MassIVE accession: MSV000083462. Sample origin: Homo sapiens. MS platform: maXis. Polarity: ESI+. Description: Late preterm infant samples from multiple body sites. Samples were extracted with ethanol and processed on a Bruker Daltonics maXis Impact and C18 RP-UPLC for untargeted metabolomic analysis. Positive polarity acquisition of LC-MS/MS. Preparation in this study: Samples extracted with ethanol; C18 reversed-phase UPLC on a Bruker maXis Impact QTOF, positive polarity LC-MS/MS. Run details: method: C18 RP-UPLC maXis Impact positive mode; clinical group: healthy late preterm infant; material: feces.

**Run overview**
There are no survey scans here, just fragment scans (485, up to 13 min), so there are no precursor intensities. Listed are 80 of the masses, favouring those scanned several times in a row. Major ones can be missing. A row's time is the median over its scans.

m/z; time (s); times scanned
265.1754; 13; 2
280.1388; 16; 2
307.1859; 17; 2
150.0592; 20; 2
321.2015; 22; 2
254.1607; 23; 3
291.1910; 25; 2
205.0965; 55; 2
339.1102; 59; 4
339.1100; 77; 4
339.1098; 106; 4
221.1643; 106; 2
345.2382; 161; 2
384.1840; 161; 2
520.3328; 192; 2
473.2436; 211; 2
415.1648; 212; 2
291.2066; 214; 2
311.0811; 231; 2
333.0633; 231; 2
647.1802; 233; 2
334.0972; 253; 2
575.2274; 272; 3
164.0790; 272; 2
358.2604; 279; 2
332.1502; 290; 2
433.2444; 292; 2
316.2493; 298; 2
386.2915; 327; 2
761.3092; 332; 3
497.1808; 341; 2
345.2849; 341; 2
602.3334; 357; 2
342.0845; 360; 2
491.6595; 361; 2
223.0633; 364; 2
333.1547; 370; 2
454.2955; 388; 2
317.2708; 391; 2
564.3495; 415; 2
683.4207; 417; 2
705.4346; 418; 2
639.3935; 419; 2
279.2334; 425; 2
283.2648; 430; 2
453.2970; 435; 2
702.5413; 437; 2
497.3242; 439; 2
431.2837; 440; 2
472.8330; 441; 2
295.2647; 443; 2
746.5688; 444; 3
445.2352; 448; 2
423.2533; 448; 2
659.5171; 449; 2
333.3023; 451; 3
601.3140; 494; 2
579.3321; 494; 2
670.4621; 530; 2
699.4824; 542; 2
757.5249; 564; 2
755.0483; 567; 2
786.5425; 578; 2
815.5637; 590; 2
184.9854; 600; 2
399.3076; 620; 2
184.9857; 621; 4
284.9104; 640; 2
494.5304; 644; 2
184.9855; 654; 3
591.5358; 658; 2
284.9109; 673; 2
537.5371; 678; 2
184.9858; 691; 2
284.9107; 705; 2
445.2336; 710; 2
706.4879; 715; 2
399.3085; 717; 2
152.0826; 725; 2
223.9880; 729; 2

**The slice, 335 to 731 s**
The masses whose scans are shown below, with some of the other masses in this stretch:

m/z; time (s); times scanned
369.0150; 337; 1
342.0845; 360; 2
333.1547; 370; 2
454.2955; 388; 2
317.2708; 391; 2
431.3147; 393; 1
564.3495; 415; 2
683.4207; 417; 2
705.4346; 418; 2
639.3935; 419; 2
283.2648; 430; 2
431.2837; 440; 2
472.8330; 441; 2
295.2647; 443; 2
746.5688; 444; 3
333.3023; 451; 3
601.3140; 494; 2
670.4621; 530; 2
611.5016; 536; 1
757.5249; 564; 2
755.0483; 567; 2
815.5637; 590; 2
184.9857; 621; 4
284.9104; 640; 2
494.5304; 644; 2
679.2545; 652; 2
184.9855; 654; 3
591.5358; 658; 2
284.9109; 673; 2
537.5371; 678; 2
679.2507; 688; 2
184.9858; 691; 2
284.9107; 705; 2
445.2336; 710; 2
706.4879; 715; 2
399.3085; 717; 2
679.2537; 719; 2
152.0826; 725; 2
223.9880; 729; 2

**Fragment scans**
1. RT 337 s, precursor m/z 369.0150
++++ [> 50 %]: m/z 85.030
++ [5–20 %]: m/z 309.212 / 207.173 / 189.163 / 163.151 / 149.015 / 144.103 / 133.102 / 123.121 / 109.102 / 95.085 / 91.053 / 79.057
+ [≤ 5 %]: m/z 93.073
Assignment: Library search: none. Formula: undetermined. Small ions: 109.102 C8H13+, 85.030 C4H5O2+.

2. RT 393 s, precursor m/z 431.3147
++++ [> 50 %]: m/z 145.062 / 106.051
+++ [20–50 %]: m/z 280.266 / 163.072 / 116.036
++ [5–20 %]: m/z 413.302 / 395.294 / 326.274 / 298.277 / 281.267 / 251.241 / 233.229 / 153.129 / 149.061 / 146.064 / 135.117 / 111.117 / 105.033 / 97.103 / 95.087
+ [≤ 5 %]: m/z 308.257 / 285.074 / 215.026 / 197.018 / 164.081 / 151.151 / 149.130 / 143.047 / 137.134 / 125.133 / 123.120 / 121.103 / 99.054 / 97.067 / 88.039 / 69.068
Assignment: Ion C22H43N2O6+, likely [M+H]+ of C22H42N2O6; structure open. Confidence 0.97. Likely class: Carboxylic acids and derivatives.
Peak formulas, by exact mass: m/z 95.087 C7H11+; m/z 97.103 C7H13+; m/z 105.033 C7H5O+; m/z 106.051 C3H8NO3+; m/z 111.117 C8H15+; m/z 116.036 C4H6NO3+; m/z 135.117 C10H15+; m/z 145.062 C5H9N2O3+; m/z 149.061 C9H9O2+; m/z 149.130 C6H17N2O2+; m/z 153.129 C10H17O+; m/z 163.072 C5H11N2O4+; m/z 233.229 C17H29+; m/z 280.266 C18H34NO+; m/z 298.277 C18H36NO2+; m/z 395.294 C22H39N2O4+; m/z 413.302 C22H41N2O5+

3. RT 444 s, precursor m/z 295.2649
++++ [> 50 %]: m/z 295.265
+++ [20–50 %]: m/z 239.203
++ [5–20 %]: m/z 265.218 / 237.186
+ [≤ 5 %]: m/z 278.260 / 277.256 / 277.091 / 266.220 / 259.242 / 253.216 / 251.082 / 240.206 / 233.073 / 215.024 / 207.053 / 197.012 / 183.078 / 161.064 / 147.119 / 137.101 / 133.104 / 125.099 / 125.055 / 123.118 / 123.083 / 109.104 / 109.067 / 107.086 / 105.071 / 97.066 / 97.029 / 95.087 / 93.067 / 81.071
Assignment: Level 4: C19H35O2+.
Peak formulas, by exact mass: m/z 81.071 C6H9+; m/z 95.087 C7H11+; m/z 97.029 C5H5O2+; m/z 97.066 C6H9O+; m/z 105.071 C8H9+; m/z 107.086 C8H11+; m/z 109.067 C7H9O+; m/z 123.083 C8H11O+; m/z 123.118 C9H15+; m/z 147.119 C11H15+; m/z 237.186 C15H25O2+; m/z 239.203 C15H27O2+; m/z 253.216 C16H29O2+; m/z 259.242 C19H31+; m/z 265.218 C17H29O2+; m/z 277.256 C19H33O+; m/z 295.265 precursor

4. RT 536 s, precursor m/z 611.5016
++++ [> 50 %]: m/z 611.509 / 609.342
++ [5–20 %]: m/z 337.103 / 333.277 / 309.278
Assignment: Best ion formula, uncertain: C38H68NaO4+. Another ion of the same compound would help confirm this. Much of the strong signal is not assigned to this ion.

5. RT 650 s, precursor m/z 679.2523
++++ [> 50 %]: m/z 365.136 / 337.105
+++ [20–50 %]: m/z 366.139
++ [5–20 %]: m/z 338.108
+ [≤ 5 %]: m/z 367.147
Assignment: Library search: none. Tentative formulas, best first: C40H39O10+ 0.17.

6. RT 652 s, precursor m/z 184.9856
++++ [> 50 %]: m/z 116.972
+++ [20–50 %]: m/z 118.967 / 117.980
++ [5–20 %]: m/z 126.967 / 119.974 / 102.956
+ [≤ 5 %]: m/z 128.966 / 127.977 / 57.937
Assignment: Reads as inorganic or metal-containing ion. Confidence 0.80.

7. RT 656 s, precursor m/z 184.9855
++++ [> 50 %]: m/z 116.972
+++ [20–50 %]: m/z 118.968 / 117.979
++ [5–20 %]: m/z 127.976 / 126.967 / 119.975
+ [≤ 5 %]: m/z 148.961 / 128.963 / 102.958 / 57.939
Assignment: Reads as inorganic or metal-containing ion. Confidence 0.80.

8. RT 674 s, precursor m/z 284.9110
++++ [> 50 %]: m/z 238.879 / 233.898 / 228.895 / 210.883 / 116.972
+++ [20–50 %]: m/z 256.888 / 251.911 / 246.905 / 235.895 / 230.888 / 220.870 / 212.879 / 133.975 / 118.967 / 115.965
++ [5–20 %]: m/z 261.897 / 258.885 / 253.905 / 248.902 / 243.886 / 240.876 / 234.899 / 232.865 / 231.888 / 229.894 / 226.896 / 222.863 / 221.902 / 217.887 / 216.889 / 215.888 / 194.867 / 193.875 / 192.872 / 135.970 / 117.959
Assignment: Reads as inorganic or metal-containing ion. Confidence 0.80.

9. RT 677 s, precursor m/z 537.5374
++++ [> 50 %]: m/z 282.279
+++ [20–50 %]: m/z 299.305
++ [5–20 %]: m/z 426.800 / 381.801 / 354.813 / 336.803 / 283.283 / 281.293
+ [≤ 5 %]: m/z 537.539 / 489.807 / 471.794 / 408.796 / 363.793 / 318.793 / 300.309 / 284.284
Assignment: Tentatively N-[2-(hexadecanoylamino)ethyl]hexadecanamide, CCCCCCCCCCCCCCCC(=O)NCCNC(=O)CCCCCCCCCCCCCCC or a related isomer (C34H68N2O2, [M+H]+). Confidence 0.66. Likely class: Fatty Acyls.
Peak formulas, by exact mass: m/z 281.293 C18H37N2+; m/z 282.279 C18H36NO+; m/z 299.305 C18H39N2O+; m/z 537.539 precursor

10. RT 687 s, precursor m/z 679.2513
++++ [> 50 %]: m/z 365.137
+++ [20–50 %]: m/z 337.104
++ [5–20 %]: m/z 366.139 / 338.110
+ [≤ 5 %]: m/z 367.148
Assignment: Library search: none. Tentative formulas, best first: C40H39O10+ 0.13.

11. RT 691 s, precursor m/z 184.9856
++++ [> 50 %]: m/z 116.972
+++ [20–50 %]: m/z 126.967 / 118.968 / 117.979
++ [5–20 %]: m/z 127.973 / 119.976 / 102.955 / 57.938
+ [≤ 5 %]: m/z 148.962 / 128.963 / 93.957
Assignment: Reads as inorganic or metal-containing ion. Confidence 0.80.

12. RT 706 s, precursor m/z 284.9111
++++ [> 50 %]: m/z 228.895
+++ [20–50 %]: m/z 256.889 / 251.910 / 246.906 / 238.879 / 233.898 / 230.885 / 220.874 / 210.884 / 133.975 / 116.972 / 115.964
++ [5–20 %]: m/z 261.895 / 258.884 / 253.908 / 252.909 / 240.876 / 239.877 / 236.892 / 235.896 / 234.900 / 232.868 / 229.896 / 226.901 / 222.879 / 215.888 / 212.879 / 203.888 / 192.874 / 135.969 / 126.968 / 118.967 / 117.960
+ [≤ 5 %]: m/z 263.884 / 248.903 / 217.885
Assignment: Reads as inorganic or metal-containing ion. Confidence 0.80.

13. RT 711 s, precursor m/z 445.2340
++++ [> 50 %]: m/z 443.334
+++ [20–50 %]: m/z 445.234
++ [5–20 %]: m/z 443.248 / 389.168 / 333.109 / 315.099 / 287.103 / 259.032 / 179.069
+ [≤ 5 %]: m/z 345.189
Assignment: Best ion formula, uncertain: C20H39NaO7P+.

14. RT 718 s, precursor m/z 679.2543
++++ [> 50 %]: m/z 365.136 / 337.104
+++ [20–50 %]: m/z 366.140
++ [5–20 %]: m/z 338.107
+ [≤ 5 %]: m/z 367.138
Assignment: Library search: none. Tentative formulas, best first: C40H39O10+ 0.16; C28H43N2O17+ 0.11.

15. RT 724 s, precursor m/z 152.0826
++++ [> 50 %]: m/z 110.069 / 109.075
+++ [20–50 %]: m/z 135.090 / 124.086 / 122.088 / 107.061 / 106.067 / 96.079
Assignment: Ion C7H10N3O+, likely [M+H]+ of C7H9N3O; structure open.

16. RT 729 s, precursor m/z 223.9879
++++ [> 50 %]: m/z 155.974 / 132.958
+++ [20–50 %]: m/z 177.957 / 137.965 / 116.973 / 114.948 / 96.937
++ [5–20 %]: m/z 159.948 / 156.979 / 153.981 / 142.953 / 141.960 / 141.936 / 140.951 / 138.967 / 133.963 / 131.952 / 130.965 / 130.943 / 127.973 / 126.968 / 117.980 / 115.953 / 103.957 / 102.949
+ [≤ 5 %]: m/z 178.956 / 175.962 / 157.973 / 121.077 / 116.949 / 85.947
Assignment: Reads as inorganic or metal-containing ion. Confidence 0.80.

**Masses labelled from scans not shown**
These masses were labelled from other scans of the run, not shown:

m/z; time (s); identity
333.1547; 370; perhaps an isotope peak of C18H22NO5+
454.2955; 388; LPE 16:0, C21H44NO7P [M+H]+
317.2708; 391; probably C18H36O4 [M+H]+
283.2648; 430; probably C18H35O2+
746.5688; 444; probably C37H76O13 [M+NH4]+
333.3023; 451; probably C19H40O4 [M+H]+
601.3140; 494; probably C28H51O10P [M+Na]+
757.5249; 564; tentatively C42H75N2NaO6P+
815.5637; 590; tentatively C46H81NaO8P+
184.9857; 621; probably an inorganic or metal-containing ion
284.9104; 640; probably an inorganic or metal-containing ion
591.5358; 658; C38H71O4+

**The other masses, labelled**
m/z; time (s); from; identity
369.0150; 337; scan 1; unknown
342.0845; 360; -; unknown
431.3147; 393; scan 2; probably C22H42N2O6 [M+H]+
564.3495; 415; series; likely a PEG-type polymer or detergent, in a series 44.026 Da apart in neutral mass
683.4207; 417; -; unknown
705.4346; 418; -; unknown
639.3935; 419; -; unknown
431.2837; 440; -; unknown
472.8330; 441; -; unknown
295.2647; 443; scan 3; C19H35O2+
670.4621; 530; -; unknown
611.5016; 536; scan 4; tentatively C38H68NaO4+ (the spectrum may be mixed)
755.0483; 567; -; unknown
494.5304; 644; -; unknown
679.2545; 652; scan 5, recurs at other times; unknown (perhaps background, or a peak's tail)
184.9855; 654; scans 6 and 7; probably an inorganic or metal-containing ion
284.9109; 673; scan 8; probably an inorganic or metal-containing ion
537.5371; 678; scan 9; tentatively N-[2-(hexadecanoylamino)ethyl]hexadecanamide or an isomer, C34H68N2O2 [M+H]+, usually a lab contaminant
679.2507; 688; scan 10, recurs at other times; unknown (perhaps background, or a peak's tail)
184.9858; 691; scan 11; probably an inorganic or metal-containing ion
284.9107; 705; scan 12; probably an inorganic or metal-containing ion
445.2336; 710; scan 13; tentatively C20H39NaO7P+
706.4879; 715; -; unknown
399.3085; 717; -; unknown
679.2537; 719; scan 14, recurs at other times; unknown (perhaps background, or a peak's tail)
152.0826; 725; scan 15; probably C7H9N3O [M+H]+
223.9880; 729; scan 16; probably an inorganic or metal-containing ion